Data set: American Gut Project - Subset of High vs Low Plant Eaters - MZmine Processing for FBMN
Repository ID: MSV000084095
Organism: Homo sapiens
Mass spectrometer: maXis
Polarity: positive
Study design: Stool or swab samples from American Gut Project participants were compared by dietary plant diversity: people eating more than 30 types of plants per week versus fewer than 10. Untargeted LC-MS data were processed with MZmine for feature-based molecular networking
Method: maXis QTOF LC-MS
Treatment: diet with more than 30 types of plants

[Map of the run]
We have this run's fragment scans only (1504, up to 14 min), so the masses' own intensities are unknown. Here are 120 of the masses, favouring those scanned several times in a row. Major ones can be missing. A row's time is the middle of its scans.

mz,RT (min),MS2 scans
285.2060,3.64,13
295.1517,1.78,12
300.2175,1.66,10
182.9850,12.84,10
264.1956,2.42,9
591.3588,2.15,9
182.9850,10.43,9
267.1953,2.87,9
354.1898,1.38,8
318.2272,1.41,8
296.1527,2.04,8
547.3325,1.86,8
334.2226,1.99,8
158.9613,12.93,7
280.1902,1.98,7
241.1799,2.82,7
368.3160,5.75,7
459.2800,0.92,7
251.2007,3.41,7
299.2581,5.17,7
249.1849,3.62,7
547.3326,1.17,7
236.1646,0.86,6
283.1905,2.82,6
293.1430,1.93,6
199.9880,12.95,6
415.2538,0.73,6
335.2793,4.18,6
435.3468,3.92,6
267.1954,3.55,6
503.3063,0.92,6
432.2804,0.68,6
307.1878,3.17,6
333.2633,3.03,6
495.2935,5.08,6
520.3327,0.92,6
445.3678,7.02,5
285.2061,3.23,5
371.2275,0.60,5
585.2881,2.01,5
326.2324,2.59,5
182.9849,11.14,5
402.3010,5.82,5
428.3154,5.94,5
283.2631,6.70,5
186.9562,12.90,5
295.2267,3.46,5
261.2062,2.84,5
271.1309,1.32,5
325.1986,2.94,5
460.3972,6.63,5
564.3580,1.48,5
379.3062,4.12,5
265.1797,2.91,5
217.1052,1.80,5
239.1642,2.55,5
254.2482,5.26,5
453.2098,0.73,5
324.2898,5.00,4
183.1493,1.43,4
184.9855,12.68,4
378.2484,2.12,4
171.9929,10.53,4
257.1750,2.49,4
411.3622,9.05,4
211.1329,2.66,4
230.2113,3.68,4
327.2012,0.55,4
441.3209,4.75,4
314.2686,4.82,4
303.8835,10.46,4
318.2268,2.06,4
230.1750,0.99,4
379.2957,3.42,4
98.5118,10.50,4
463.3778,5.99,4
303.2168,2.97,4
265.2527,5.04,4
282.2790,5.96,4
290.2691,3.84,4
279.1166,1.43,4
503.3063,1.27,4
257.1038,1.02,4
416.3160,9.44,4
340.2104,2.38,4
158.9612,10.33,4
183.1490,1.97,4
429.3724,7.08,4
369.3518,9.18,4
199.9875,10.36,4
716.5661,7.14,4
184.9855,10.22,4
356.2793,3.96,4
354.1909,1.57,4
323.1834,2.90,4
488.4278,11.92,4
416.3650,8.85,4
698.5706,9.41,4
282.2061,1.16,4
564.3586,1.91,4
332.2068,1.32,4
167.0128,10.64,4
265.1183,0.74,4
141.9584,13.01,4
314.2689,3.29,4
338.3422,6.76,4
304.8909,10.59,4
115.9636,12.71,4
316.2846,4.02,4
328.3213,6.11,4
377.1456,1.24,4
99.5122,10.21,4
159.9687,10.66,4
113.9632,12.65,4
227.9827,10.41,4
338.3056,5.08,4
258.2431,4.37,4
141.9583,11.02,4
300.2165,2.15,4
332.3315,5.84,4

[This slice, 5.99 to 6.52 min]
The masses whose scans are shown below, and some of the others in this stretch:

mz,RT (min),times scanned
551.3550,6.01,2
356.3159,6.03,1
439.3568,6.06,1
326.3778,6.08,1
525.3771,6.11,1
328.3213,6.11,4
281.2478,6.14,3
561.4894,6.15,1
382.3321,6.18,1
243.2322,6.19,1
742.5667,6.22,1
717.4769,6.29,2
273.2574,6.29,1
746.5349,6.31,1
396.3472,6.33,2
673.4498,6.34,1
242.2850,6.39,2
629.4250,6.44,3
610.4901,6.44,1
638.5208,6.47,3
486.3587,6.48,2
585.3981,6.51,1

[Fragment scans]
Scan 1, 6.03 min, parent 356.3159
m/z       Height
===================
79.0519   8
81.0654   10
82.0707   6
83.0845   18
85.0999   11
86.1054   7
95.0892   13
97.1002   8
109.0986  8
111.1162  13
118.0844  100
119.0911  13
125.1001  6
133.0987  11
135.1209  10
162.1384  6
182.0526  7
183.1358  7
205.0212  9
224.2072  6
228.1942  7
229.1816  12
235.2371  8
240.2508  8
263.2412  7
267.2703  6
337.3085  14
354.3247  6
The ion is C21H42NO3+. Much of the strong signal is not assigned to this ion.

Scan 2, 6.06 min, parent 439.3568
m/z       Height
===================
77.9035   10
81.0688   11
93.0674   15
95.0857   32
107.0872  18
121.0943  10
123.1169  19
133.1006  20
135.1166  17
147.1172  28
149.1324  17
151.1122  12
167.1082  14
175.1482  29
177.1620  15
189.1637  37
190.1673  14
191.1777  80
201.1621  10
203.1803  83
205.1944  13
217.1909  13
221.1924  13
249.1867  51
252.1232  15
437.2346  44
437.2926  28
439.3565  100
The ion is C30H47O2+.

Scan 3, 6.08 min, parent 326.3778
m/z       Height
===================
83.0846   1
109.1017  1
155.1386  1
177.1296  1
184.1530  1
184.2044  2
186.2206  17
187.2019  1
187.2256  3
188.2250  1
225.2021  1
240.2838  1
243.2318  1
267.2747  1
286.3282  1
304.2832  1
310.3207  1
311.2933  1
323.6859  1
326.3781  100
Likely Didecyl-dimethylammonium, CCCCCCCCCC[N+](C)(C)CCCCCCCCCC or a close isomer (C22H48N, [M]+). Likely class: Organonitrogen compounds.
Possible structures for C22H48N [M]+ (probability): 0.39 Didecyl-dimethylammonium, CCCCCCCCCC[N+](C)(C)CCCCCCCCCC; 0.61 none of these
Peak formulas, by exact mass: 83.0846 C6H11+; 186.2206 C12H28N+; 326.3781 precursor

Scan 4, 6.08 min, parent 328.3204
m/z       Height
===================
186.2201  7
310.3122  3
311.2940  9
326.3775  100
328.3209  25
Ion formula probably C20H42NO2+. Much of the strong signal is not assigned to this ion.

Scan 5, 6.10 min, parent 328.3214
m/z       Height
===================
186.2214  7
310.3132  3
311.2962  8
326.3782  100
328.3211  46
Ion formula probably C20H42NO2+. Much of the strong signal is not assigned to this ion.

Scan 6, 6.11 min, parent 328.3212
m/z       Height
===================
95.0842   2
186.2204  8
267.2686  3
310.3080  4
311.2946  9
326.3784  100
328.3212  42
Ion formula probably C20H42NO2+. Much of the strong signal is not assigned to this ion.

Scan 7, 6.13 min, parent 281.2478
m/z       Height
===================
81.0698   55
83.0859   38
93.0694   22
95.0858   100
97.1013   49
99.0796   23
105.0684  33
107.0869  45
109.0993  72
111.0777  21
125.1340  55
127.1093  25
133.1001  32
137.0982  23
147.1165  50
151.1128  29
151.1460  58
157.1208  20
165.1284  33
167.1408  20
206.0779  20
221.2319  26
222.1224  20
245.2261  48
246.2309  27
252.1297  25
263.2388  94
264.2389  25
Losses from the precursor: 2 H2O to 245.2261. Small ions: 97.1013 C7H13+, 95.0858 C7H11+, 93.0694 C7H9+, 83.0859 C6H11+, 81.0698 C6H9+.

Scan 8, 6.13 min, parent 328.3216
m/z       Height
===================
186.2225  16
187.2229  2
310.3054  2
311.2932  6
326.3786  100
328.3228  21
Ion formula probably C20H42NO2+. Much of the strong signal is not assigned to this ion.

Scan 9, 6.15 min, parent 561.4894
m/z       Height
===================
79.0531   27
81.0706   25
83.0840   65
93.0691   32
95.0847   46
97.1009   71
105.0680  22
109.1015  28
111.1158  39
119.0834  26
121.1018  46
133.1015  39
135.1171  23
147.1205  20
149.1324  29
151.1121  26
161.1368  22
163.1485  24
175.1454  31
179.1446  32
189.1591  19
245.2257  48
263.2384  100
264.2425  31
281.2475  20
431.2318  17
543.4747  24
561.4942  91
Small ions: 163.1485 C12H19+, 151.1121 C10H15O+, 149.1324 C11H17+, 135.1171 C10H15+, 133.1015 C10H13+, 111.1158 C8H15+, 109.1015 C8H13+, 97.1009 C7H13+, 95.0847 C7H11+, 93.0691 C7H9+.

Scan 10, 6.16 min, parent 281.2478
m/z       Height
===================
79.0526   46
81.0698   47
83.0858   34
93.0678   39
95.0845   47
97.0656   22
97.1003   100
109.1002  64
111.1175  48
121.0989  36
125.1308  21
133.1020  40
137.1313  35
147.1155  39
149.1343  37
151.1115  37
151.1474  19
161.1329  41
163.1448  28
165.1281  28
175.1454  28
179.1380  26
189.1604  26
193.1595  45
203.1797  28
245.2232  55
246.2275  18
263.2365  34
The ion is C18H33O2+.

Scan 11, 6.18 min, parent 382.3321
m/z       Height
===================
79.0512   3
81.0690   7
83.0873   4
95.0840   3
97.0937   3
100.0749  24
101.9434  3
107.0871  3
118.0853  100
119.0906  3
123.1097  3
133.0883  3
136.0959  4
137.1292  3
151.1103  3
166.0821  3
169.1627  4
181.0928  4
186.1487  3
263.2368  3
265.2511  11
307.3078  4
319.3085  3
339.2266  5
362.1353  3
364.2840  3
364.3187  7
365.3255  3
A weak lead: FA 18:1 amide of valine, C23H43NO3, [M+H]+.
Peak formulas, by exact mass: 81.0690 C6H9+; 100.0749 C5H10NO+; 118.0853 C5H12NO2+; 265.2511 C18H33O+; 364.3187 C23H42NO2+ (H2O lost)

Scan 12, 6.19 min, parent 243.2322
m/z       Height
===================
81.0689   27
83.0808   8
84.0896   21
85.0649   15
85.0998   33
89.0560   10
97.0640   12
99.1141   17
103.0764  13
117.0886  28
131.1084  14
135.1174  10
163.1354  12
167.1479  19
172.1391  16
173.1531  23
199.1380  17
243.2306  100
C15H31O2+; most likely C15H30O2 as [M+H]+. No structure assigned.

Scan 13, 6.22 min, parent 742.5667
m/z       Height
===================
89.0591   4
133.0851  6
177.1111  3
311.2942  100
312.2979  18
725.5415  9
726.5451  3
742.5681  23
[M+NH4]+ of C38H76O12; a weak lead is CCCCCCCCCCCCCCCCCC(=O)OCCOCCOCCOCCOCCOCCOCCOCCOCCOCCO or something close to it. Likely class: Fatty Acyls.
Peak formulas, by exact mass: 89.0591 C4H9O2+; 133.0851 C6H13O3+; 311.2942 C20H39O2+; 725.5415 C38H77O12+ (NH3 lost); 742.5681 precursor

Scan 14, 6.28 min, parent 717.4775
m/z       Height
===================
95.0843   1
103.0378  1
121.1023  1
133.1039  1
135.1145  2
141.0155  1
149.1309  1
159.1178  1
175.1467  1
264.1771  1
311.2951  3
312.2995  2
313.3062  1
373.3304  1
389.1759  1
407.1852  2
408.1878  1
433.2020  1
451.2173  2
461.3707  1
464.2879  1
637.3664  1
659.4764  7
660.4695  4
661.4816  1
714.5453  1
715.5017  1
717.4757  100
Ion formula probably C36H70NaO12+. This scan alone may not settle the call.

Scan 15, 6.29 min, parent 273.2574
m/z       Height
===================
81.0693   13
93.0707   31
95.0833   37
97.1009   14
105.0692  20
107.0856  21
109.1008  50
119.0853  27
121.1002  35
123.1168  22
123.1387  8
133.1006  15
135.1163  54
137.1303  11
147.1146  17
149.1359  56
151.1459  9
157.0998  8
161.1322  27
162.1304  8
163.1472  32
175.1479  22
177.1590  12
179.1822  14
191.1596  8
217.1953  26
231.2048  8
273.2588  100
Losses from the precursor: C4H8 to 217.1953. Small ions: 163.1472 C12H19+, 161.1322 C12H17+, 135.1163 C10H15+, 133.1006 C10H13+, 123.1168 C9H15+, 121.1002 C9H13+, 119.0853 C9H11+, 109.1008 C8H13+, 107.0856 C8H11+, 105.0692 C8H9+, 97.1009 C7H13+, 81.0693 C6H9+.

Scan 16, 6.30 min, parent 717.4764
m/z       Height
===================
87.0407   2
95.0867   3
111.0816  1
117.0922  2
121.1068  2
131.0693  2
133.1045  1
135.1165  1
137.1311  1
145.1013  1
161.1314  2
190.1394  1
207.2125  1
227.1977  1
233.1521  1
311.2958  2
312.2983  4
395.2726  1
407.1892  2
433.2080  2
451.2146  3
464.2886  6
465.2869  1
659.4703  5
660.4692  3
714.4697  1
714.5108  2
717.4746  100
The ion is C36H70NaO12+. This scan alone may not settle the call.

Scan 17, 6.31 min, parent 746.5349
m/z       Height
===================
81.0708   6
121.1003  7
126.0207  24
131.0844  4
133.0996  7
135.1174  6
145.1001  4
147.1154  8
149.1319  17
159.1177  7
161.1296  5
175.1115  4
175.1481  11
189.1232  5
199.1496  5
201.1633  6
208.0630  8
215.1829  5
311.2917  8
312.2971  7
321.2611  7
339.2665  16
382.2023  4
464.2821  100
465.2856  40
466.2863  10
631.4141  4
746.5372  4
Small ions: 149.1319 C11H17+, 121.1003 C9H13+.

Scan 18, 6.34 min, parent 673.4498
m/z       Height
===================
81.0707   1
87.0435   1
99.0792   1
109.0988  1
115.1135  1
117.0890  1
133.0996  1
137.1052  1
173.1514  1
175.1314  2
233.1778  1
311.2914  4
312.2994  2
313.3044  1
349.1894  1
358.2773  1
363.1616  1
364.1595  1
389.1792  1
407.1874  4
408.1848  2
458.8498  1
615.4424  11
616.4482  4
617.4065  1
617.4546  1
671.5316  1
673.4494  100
[M+Na]+ of C34H66O11; a weak lead is CCCCCCCCCCCCCCCCCC(=O)OCCOCCOCCOCCOCCOCCOCCOCC(=O)O or something close to it. This scan alone may not settle the call.
Peak formulas, by exact mass: 87.0435 C4H7O2+; 363.1616 C14H28NaO9+; 407.1874 C16H32NaO10+; 673.4494 precursor

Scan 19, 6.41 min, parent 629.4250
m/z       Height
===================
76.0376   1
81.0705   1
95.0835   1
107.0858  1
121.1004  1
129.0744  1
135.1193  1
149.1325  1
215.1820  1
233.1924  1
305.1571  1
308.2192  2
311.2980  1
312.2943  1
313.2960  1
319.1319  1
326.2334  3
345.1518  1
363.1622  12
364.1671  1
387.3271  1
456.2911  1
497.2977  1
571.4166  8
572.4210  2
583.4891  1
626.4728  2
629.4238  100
[M+Na]+ of C32H62O10; a weak lead is CCCCCCCCCCCCCCCCCC(=O)OCCOCCOCCOCCOCCOCCOCC(=O)O or something close to it. This scan alone may not settle the call.
Peak formulas, by exact mass: 81.0705 C6H9+; 107.0858 C8H11+; 121.1004 C9H13+; 149.1325 C11H17+; 305.1571 C12H26NaO7+; 629.4238 precursor

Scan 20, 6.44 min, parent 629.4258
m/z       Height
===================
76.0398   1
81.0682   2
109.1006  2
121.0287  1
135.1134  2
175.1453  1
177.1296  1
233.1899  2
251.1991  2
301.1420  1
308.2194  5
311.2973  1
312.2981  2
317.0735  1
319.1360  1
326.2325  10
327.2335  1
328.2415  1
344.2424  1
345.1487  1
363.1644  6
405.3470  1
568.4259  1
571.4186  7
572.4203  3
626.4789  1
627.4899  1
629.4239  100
The ion is C32H62NaO10+. This scan alone may not settle the call.
Peak formulas, by exact mass: 109.1006 C8H13+; 121.0287 C7H5O2+; 233.1899 C16H25O+; 251.1991 C16H27O2+; 301.1420 C18H21O4+; 319.1360 C12H24NaO8+; 363.1644 C16H27O9+; 629.4239 precursor

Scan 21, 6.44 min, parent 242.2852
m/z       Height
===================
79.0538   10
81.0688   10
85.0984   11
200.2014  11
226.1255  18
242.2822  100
Ion formula probably C16H36N+. This scan alone may not settle the call.

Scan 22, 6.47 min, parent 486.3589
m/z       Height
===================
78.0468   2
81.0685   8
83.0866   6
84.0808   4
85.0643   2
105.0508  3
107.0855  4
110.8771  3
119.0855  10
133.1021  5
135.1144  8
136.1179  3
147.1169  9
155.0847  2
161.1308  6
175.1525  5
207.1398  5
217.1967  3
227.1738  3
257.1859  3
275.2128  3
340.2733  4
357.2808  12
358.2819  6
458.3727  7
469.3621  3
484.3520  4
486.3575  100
Ion formula probably C30H48NO4+.

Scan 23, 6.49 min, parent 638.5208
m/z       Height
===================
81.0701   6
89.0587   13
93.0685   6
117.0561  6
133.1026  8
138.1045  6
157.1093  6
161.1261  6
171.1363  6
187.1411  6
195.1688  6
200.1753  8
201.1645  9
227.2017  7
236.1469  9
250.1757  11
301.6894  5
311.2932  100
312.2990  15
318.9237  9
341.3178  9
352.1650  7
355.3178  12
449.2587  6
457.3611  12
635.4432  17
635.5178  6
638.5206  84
Ion formula probably C34H72NO9+.
Peak formulas, by exact mass: 81.0701 C6H9+; 311.2932 C20H39O2+; 341.3178 C25H41+; 638.5206 precursor

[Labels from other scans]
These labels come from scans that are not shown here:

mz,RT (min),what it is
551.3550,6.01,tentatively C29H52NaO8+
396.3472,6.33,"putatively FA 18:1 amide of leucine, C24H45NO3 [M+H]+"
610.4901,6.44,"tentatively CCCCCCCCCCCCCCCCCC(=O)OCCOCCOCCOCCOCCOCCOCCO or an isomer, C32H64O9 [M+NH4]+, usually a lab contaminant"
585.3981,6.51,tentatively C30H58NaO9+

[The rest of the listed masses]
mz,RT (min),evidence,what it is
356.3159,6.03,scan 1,probably C21H42NO3+ (the spectrum may be mixed)
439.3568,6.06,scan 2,probably C30H47O2+
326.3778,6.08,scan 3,"likely Didecyl-dimethylammonium or an isomer, C22H48N [M]+, usually a lab contaminant"
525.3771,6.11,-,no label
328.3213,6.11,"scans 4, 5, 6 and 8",tentatively C20H42NO2+ (the spectrum may be mixed)
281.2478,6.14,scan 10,probably C18H33O2+
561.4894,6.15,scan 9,no label
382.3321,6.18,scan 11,"tentatively FA 18:1 amide of valine, C23H43NO3 [M+H]+"
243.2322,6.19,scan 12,probably C15H30O2 [M+H]+
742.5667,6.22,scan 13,"tentatively CCCCCCCCCCCCCCCCCC(=O)OCCOCCOCCOCCOCCOCCOCCOCCOCCOCCO or an isomer, C38H76O12 [M+NH4]+, usually a lab contaminant"
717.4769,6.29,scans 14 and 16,tentatively C36H70NaO12+
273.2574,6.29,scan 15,no label
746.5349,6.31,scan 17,no label
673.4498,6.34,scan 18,"tentatively CCCCCCCCCCCCCCCCCC(=O)OCCOCCOCCOCCOCCOCCOCCOCC(=O)O or an isomer, C34H66O11 [M+Na]+, usually a lab contaminant"
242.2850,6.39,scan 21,tentatively C16H36N+
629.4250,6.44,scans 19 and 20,"tentatively CCCCCCCCCCCCCCCCCC(=O)OCCOCCOCCOCCOCCOCCOCC(=O)O or an isomer, C32H62O10 [M+Na]+, usually a lab contaminant"
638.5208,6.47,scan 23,tentatively C34H72NO9+
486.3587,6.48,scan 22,tentatively C30H48NO4+